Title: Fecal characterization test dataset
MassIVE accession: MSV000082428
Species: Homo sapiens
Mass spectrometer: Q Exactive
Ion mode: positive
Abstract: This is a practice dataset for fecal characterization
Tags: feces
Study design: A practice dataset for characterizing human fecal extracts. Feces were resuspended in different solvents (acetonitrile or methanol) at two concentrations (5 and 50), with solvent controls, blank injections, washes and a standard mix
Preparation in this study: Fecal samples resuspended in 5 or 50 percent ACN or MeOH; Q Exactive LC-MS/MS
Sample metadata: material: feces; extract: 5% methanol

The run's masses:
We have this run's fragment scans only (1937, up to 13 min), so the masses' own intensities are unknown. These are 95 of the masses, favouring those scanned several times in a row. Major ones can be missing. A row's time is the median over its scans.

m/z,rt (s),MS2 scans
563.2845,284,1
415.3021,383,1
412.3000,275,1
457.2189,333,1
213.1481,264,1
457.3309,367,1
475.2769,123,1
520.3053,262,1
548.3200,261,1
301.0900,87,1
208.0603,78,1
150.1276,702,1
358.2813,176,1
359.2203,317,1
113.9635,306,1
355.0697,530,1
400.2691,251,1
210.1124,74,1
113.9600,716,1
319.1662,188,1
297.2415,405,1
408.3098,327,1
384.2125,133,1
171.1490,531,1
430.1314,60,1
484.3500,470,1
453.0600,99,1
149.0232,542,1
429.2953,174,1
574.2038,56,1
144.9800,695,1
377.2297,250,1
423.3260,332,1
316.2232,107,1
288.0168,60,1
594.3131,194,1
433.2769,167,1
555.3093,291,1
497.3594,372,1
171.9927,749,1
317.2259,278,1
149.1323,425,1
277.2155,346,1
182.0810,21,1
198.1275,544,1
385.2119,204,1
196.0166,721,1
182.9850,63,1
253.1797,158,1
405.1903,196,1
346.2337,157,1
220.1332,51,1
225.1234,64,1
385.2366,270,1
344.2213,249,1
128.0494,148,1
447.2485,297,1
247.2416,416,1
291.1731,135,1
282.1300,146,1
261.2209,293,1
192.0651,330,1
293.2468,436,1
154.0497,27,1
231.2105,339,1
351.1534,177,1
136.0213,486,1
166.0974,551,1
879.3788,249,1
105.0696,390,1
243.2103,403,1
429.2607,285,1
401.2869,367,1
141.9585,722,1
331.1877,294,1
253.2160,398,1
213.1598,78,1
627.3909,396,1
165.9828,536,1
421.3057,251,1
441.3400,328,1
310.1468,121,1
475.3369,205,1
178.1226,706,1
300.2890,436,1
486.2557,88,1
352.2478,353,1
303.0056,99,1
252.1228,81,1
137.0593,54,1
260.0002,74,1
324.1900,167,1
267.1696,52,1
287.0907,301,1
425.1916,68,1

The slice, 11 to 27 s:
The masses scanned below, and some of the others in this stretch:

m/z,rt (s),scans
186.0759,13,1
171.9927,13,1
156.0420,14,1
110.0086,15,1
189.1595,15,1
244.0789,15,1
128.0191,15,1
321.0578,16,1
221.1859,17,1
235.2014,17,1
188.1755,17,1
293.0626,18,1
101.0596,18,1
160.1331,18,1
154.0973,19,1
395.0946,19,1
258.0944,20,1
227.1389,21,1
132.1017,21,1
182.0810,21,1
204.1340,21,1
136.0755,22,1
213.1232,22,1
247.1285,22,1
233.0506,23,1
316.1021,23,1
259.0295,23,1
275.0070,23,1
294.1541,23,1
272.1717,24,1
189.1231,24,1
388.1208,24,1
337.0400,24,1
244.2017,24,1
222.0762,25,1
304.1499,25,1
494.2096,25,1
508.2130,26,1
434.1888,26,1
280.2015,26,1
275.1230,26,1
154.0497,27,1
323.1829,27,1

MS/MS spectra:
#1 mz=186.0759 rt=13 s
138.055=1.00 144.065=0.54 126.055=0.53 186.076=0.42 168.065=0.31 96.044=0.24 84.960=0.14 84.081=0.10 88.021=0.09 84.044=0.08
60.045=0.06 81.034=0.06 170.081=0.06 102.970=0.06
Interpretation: Composition C8H12NO4+; not identified further.
Peak formulas, by exact mass: 186.076 = C8H12NO4+ precursor | 168.065 = C8H10NO3+ (H2O lost) | 144.065 = C6H10NO3+ (C2H2O lost) | 138.055 = C7H8NO2+ (CH4O2 lost) | 126.055 = C6H8NO2+ (C2H4O2 lost) | 96.044 = C5H6NO+ (C3H6O3 lost) | 84.081 = C5H10N+ | 84.044 = C4H6NO+ | 81.034 = C5H5O+ | 60.045 = C2H6NO+

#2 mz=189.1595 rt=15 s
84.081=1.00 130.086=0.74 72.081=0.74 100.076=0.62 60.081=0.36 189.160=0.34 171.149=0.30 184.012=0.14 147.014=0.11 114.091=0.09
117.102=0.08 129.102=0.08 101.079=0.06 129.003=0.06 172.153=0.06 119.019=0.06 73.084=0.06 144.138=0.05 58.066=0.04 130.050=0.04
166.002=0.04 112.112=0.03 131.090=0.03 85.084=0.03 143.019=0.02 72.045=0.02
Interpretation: Composition C9H21N2O2+; not identified further.
Peak formulas, by exact mass: 189.160 = C9H21N2O2+ precursor | 171.149 = C9H19N2O+ (H2O lost) | 144.138 = C8H18NO+ (CH3NO lost) | 130.086 = C6H12NO2+ (C3H9N lost) | 129.102 = C6H13N2O+ (C3H8O lost) | 117.102 = C5H13N2O+ (C4H8O lost) | 114.091 = C6H12NO+ (C3H9NO lost) | 100.076 = C5H10NO+ (C4H11NO lost) | 84.081 = C5H10N+ | 72.081 = C4H10N+ | 60.081 = C3H10N+ | 58.066 = C3H8N+

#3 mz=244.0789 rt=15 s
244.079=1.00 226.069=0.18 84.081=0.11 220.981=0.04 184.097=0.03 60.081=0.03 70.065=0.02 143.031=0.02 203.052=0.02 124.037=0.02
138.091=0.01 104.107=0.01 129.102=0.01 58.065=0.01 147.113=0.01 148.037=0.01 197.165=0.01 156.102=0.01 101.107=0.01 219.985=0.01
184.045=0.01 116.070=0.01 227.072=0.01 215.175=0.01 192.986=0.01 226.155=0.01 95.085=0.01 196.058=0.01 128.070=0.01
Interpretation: C8H15NNaO6+; most likely C8H15NO6 as [M+Na]+. No structure assigned.
Peak formulas, by exact mass: 244.079 = C8H15NNaO6+ precursor | 226.069 = C8H13NNaO5+ (H2O lost) | 203.052 = C6H12NaO6+ (C2H3N lost) | 143.031 = C4H8NaO4+ | 124.037 = C4H7NNaO2+ | 104.107 = C5H14NO+ | 84.081 = C5H10N+ | 70.065 = C4H8N+ | 60.081 = C3H10N+ | 58.065 = C3H8N+

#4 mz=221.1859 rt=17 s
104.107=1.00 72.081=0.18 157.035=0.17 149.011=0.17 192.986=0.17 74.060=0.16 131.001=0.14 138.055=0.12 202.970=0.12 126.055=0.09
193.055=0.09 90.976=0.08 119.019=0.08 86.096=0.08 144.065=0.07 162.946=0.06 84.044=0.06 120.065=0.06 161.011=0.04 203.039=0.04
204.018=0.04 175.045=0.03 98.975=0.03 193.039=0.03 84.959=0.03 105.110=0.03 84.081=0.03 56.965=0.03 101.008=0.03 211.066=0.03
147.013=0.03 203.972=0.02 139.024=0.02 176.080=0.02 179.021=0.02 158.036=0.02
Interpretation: By mass alone: 120.065 C4H10NO3+, 104.107 C5H14NO+, 86.096 C5H12N+, 74.060 C3H8NO+, 72.081 C4H10N+.

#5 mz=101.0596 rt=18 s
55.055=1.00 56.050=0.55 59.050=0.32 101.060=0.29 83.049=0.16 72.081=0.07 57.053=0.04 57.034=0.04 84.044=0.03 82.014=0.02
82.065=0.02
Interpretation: C5H9O2+; most likely C5H8O2 as [M+H]+. No structure assigned.
Candidates for C5H8O2 [M+H]+, with the chance of each: 5-valerolactone, O=C1CCCCO1: 0.25 | 4-pentenoic acid, C=CCCC(=O)O: 0.05 | Gamma-Valerolactone, CC1CCC(=O)O1: 0.05 | Glutaraldehyde, O=CCCCC=O: 0.03 | not listed: 0.62
Peak formulas, by exact mass: 101.060 = C5H9O2+ precursor | 83.049 = C5H7O+ (H2O lost) | 59.050 = C3H7O+ (C2H2O lost) | 55.055 = C4H7+ (CH2O2 lost)

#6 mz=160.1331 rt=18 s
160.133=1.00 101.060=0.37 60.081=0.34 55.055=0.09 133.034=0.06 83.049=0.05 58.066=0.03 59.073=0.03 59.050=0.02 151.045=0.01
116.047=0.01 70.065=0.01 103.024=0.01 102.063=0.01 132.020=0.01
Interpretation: Composition C8H18NO2+; not identified further.
Peak formulas, by exact mass: 160.133 = C8H18NO2+ precursor | 101.060 = C5H9O2+ (C3H9N lost) | 83.049 = C5H7O+ | 60.081 = C3H10N+ | 59.050 = C3H7O+ | 58.066 = C3H8N+ | 55.055 = C4H7+

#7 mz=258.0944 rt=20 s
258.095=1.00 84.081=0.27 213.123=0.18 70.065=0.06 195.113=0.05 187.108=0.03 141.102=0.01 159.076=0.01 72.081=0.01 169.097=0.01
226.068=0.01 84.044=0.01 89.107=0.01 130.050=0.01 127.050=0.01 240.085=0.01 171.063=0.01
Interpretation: Composition C9H17NNaO6+; not identified further. Another ion of the same compound would help confirm this.
Peak formulas, by exact mass: 258.095 = C9H17NNaO6+ precursor | 84.081 = C5H10N+ | 70.065 = C4H8N+

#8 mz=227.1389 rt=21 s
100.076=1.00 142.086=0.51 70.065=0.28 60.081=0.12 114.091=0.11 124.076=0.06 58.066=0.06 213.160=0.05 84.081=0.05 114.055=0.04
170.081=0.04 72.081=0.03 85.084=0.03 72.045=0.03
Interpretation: Tentative composition C11H19N2O3+.
Peak formulas, by exact mass: 170.081 = C8H12NO3+ (C3H7N lost) | 142.086 = C7H12NO2+ (C4H7NO lost) | 124.076 = C7H10NO+ | 114.091 = C6H12NO+ | 114.055 = C5H8NO2+ | 100.076 = C5H10NO+ | 84.081 = C5H10N+ | 70.065 = C4H8N+ | 60.081 = C3H10N+ | 58.066 = C3H8N+

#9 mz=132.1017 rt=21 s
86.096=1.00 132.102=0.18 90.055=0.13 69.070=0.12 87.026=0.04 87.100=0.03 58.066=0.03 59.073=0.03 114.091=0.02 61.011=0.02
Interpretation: Composition C6H14NO2+; not identified further.
Peak formulas, by exact mass: 132.102 = C6H14NO2+ precursor | 90.055 = C3H8NO2+ (C3H6 lost) | 86.096 = C5H12N+ (CH2O2 lost) | 69.070 = C5H9+ (CH5NO2 lost)

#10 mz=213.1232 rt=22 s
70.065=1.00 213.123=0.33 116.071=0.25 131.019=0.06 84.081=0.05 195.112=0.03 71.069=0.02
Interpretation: Composition C10H17N2O3+; not identified further.
Peak formulas, by exact mass: 213.123 = C10H17N2O3+ precursor | 116.071 = C5H10NO2+ (C5H7NO lost) | 84.081 = C5H10N+ | 70.065 = C4H8N+

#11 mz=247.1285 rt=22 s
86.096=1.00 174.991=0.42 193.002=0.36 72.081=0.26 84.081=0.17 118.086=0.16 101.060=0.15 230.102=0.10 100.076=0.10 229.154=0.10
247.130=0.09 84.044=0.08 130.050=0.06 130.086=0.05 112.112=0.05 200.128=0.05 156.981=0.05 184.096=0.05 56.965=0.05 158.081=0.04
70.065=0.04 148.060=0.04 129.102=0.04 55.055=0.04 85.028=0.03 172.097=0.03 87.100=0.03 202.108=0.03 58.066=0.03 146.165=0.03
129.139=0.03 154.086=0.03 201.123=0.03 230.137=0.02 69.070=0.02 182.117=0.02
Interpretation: C10H19N2O5+; most likely C10H18N2O5 as [M+H]+. No structure assigned.
Peak formulas, by exact mass: 247.130 = C10H19N2O5+ precursor | 230.102 = C10H16NO5+ (NH3 lost) | 184.096 = C9H14NO3+ (CH5NO2 lost) | 158.081 = C7H12NO3+ (C3H7NO2 lost) | 148.060 = C5H10NO4+ (C5H9NO lost) | 130.086 = C6H12NO2+ | 130.050 = C5H8NO3+ | 118.086 = C5H12NO2+ | 112.112 = C7H14N+ | 101.060 = C5H9O2+ | 100.076 = C5H10NO+ | 86.096 = C5H12N+ | 84.081 = C5H10N+ | 84.044 = C4H6NO+ | 72.081 = C4H10N+ | 70.065 = C4H8N+

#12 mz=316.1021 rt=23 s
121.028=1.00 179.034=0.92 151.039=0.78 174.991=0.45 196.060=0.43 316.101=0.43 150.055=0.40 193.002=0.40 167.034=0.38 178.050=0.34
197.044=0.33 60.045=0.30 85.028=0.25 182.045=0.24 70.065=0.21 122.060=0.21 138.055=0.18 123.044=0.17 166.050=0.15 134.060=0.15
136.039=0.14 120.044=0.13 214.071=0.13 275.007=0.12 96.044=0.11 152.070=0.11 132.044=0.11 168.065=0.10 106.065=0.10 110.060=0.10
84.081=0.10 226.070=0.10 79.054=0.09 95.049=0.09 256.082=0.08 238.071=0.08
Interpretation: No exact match. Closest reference: N-acetylneuraminate, CC(=O)NC1C(O)CC(O)(C(=O)O)OC1C(O)C(O)CO ([M+H-2H2O]+ 274.0921), shifted by +42.0106 (+C2H2O). 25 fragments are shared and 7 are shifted. That gives C13H18NO8+. Treat the relationship as a lead only.
Peak formulas, by exact mass: 316.101 = C13H18NO8+ precursor | 256.082 = C11H14NO6+ (C2H4O2 lost) | 238.071 = C11H12NO5+ (C2H6O3 lost) | 214.071 = C9H12NO5+ | 197.044 = C9H9O5+ | 196.060 = C9H10NO4+ | 182.045 = C8H8NO4+ | 179.034 = C9H7O4+ | 178.050 = C9H8NO3+ | 168.065 = C8H10NO3+ | 167.034 = C8H7O4+ | 166.050 = C8H8NO3+ | 152.070 = C8H10NO2+ | 151.039 = C8H7O3+ | 150.055 = C8H8NO2+ | 138.055 = C7H8NO2+ | 136.039 = C7H6NO2+ | 132.044 = C8H6NO+ | 123.044 = C7H7O2+ | 122.060 = C7H8NO+ | 121.028 = C7H5O2+ | 120.044 = C7H6NO+ | 110.060 = C6H8NO+ | 106.065 = C7H8N+ | 96.044 = C5H6NO+ | 95.049 = C6H7O+ | 85.028 = C4H5O2+ | 60.045 = C2H6NO+

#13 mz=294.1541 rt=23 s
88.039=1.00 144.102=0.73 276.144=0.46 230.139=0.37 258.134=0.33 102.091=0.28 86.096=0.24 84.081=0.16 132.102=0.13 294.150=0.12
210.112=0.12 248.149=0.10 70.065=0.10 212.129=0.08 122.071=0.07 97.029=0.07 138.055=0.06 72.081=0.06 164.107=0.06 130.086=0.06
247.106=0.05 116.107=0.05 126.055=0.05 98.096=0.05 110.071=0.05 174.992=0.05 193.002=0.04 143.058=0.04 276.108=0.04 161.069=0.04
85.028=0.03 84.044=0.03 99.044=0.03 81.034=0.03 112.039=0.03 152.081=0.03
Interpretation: C12H24NO7+; most likely C12H23NO7 as [M+H]+. No structure assigned. Likely class: Carboxylic acids and derivatives.
Peak formulas, by exact mass: 276.144 = C12H22NO6+ (H2O lost) | 258.134 = C12H20NO5+ (2 H2O lost) | 248.149 = C11H22NO5+ (CH2O2 lost) | 230.139 = C11H20NO4+ (CH2O2 + H2O lost) | 212.129 = C11H18NO3+ | 210.112 = C11H16NO3+ | 164.107 = C10H14NO+ | 144.102 = C7H14NO2+ | 138.055 = C7H8NO2+ | 132.102 = C6H14NO2+ | 130.086 = C6H12NO2+ | 126.055 = C6H8NO2+ | 116.107 = C6H14NO+ | 102.091 = C5H12NO+ | 98.096 = C6H12N+ | 97.029 = C5H5O2+ | 88.039 = C3H6NO2+ | 86.096 = C5H12N+ | 84.081 = C5H10N+ | 72.081 = C4H10N+ | 70.065 = C4H8N+

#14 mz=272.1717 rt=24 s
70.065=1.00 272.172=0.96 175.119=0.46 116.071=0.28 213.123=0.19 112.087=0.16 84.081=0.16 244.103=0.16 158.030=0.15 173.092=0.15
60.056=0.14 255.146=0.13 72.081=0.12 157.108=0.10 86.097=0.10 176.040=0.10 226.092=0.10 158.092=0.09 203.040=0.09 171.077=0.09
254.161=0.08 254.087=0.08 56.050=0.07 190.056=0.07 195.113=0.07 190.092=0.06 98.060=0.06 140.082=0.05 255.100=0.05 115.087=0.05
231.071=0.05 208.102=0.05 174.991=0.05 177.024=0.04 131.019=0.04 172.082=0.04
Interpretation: Level 3: C11H21N5O3 | [M+H]+ | Prolylarginine or isomer | N=C(N)NCCCC(NC(=O)C1CCCN1)C(=O)O.
Peak formulas, by exact mass: 272.172 = C11H22N5O3+ precursor | 254.161 = C11H20N5O2+ (H2O lost) | 213.123 = C10H17N2O3+ (CH5N3 lost) | 195.113 = C10H15N2O2+ (CH7N3O lost) | 175.119 = C6H15N4O2+ (C5H7NO lost) | 158.092 = C6H12N3O2+ | 157.108 = C6H13N4O+ | 140.082 = C6H10N3O+ | 116.071 = C5H10NO2+ | 115.087 = C5H11N2O+ | 112.087 = C5H10N3+ | 98.060 = C5H8NO+ | 84.081 = C5H10N+ | 72.081 = C4H10N+ | 70.065 = C4H8N+

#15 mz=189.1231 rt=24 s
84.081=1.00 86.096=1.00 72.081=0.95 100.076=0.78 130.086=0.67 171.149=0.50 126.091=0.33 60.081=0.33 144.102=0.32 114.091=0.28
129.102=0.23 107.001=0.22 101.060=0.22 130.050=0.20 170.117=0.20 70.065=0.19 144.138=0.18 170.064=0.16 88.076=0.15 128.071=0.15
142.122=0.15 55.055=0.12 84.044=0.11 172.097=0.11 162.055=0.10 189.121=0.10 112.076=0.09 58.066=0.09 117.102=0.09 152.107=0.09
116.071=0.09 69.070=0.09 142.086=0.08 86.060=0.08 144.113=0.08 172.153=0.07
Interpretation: C8H17N2O3+; most likely C8H16N2O3 as [M+H]+. No structure assigned.
Candidates for C8H16N2O3 [M+H]+, with the chance of each: N-alpha-acetyllysine, CC(=O)NC(CCCCN)C(=O)O: 0.06 | 2-(5-aminopentanoylamino)propanoic acid, CC(NC(=O)CCCCN)C(=O)O: 0.06 | Ala-Val, CC(N)C(=O)NC(C(=O)O)C(C)C: 0.05 | 2-(3-aminopropanoylamino)-3-methylbutanoic acid, CC(C)C(NC(=O)CCN)C(=O)O: 0.03 | not listed: 0.80
Peak formulas, by exact mass: 172.097 = C8H14NO3+ (NH3 lost) | 144.102 = C7H14NO2+ (CH3NO lost) | 142.086 = C7H12NO2+ (CH5NO lost) | 130.086 = C6H12NO2+ (C2H5NO lost) | 130.050 = C5H8NO3+ (C3H9N lost) | 129.102 = C6H13N2O+ (C2H4O2 lost) | 128.071 = C6H10NO2+ (C2H7NO lost) | 126.091 = C7H12NO+ (CH5NO2 lost) | 117.102 = C5H13N2O+ (C3H4O2 lost) | 116.071 = C5H10NO2+ (C3H7NO lost) | 114.091 = C6H12NO+ (C2H5NO2 lost) | 112.076 = C6H10NO+ (C2H7NO2 lost) | 101.060 = C5H9O2+ (C3H8N2O lost) | 100.076 = C5H10NO+ (C3H7NO2 lost) | 88.076 = C4H10NO+ | 86.096 = C5H12N+ | 86.060 = C4H8NO+ | 84.081 = C5H10N+ | 84.044 = C4H6NO+ | 72.081 = C4H10N+ | 70.065 = C4H8N+ | 69.070 = C5H9+ | 60.081 = C3H10N+ | 58.066 = C3H8N+ | 55.055 = C4H7+

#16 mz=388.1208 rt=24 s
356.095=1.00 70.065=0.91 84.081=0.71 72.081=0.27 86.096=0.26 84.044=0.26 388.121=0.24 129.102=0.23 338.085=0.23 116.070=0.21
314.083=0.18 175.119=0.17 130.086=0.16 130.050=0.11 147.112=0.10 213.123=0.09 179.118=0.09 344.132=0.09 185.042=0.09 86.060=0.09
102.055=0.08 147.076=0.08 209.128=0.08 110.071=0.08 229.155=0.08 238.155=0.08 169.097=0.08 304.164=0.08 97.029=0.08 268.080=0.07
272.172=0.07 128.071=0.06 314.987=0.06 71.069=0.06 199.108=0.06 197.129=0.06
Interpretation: Composition C14H23NNaO10+; not identified further. Another ion of the same compound would help confirm this.
Peak formulas, by exact mass: 388.121 = C14H23NNaO10+ precursor | 356.095 = C13H19NNaO9+ (CH4O lost) | 344.132 = C13H23NNaO8+ (CO2 lost) | 268.080 = C12H14NO6+ | 185.042 = C6H10NaO5+ | 130.086 = C6H12NO2+ | 130.050 = C5H8NO3+ | 128.071 = C6H10NO2+ | 116.070 = C5H10NO2+ | 102.055 = C4H8NO2+ | 97.029 = C5H5O2+ | 86.096 = C5H12N+ | 86.060 = C4H8NO+ | 84.081 = C5H10N+ | 84.044 = C4H6NO+ | 72.081 = C4H10N+ | 70.065 = C4H8N+

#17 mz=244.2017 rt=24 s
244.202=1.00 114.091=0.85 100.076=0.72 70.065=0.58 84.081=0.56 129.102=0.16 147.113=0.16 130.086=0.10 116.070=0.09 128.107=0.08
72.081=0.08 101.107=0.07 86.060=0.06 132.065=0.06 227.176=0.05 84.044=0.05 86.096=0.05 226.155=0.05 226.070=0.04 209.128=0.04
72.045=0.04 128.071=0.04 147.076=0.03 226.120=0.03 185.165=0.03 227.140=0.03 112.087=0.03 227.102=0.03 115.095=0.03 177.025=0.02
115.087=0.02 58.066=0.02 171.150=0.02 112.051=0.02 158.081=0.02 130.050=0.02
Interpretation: Composition C12H26N3O2+; not identified further.
Peak formulas, by exact mass: 244.202 = C12H26N3O2+ precursor | 227.176 = C12H23N2O2+ (NH3 lost) | 147.113 = C6H15N2O2+ (C6H11N lost) | 130.086 = C6H12NO2+ | 129.102 = C6H13N2O+ | 128.107 = C7H14NO+ | 128.071 = C6H10NO2+ | 116.070 = C5H10NO2+ | 114.091 = C6H12NO+ | 101.107 = C5H13N2+ | 100.076 = C5H10NO+ | 86.096 = C5H12N+ | 86.060 = C4H8NO+ | 84.081 = C5H10N+ | 84.044 = C4H6NO+ | 72.081 = C4H10N+ | 72.045 = C3H6NO+ | 70.065 = C4H8N+

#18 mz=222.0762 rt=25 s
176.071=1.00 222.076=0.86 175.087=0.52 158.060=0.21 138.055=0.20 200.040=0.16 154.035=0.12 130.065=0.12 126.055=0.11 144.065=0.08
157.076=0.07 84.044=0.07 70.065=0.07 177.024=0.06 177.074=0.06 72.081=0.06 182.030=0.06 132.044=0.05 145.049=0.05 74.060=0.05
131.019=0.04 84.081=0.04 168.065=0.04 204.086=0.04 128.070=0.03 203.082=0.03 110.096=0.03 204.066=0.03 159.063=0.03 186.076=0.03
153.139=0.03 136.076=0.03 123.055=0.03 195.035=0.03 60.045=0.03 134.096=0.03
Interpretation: Composition C11H12NO4+; not identified further.
Peak formulas, by exact mass: 222.076 = C11H12NO4+ precursor | 176.071 = C10H10NO2+ (CH2O2 lost) | 158.060 = C10H8NO+ (CH2O2 + H2O lost) | 145.049 = C6H9O4+ (C5H3N lost) | 138.055 = C7H8NO2+ (C4H4O2 lost) | 132.044 = C8H6NO+ (C3H6O3 lost) | 130.065 = C9H8N+ (C2H4O4 lost) | 126.055 = C6H8NO2+ (C5H4O2 lost) | 84.044 = C4H6NO+ | 74.060 = C3H8NO+ | 70.065 = C4H8N+

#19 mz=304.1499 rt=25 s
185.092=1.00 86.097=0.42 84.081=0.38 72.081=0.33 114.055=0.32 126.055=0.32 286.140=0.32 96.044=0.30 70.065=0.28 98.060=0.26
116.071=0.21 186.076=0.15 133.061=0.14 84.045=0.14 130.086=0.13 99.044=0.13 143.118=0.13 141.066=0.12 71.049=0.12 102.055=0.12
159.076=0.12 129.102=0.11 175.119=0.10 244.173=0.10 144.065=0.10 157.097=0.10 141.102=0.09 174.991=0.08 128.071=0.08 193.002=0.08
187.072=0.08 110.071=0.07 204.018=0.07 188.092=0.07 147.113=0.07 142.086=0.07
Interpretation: C12H22N3O6+; most likely C12H21N3O6 as [M+H]+. No structure assigned.
Peak formulas, by exact mass: 286.140 = C12H20N3O5+ (H2O lost) | 188.092 = C8H14NO4+ | 187.072 = C7H11N2O4+ | 186.076 = C8H12NO4+ | 185.092 = C8H13N2O3+ | 159.076 = C6H11N2O3+ | 157.097 = C7H13N2O2+ | 147.113 = C6H15N2O2+ | 144.065 = C6H10NO3+ | 143.118 = C7H15N2O+ | 142.086 = C7H12NO2+ | 141.102 = C7H13N2O+ | 141.066 = C6H9N2O2+ | 133.061 = C4H9N2O3+ | 130.086 = C6H12NO2+ | 129.102 = C6H13N2O+ | 128.071 = C6H10NO2+ | 126.055 = C6H8NO2+ | 116.071 = C5H10NO2+ | 114.055 = C5H8NO2+ | 110.071 = C5H8N3+ | 102.055 = C4H8NO2+ | 99.044 = C5H7O2+ | 98.060 = C5H8NO+ | 96.044 = C5H6NO+ | 86.097 = C5H12N+ | 84.081 = C5H10N+ | 84.045 = C4H6NO+ | 72.081 = C4H10N+ | 71.049 = C4H7O+ | 70.065 = C4H8N+

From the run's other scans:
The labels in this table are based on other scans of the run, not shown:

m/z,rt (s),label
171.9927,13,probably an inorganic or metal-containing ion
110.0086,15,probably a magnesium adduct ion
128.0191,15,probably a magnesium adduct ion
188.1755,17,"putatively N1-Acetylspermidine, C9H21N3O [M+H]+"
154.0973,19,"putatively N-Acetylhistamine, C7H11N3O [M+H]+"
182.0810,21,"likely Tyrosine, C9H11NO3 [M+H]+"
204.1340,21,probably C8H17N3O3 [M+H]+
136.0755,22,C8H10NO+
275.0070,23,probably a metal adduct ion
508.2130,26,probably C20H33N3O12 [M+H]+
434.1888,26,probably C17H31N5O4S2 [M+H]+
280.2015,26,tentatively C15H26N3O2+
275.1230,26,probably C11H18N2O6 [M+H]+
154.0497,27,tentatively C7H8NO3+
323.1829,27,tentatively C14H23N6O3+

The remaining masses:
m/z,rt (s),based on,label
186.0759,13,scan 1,C8H12NO4+
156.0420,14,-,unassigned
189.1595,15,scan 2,C9H21N2O2+
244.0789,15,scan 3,probably C8H15NO6 [M+Na]+
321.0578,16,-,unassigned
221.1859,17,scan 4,unassigned
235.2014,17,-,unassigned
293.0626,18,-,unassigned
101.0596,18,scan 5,probably C5H8O2 [M+H]+
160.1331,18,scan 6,C8H18NO2+
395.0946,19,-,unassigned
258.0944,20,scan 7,probably C9H17NNaO6+
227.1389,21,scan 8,tentatively C11H19N2O3+
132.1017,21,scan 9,C6H14NO2+
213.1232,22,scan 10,C10H17N2O3+
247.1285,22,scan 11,probably C10H18N2O5 [M+H]+
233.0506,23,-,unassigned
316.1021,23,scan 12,C13H18NO8+
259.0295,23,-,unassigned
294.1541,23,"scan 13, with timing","probably C12H23NO7 [M+H]+, though it may just be [M+Na]+ of the molecule that gives 272.1717 (tentatively Prolylarginine or an isomer)"
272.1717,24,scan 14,"tentatively Prolylarginine or an isomer, C11H21N5O3 [M+H]+"
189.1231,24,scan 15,probably C8H16N2O3 [M+H]+
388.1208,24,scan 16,probably C14H23NNaO10+
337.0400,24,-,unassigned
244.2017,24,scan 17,C12H26N3O2+
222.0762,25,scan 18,C11H12NO4+
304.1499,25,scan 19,probably C12H21N3O6 [M+H]+
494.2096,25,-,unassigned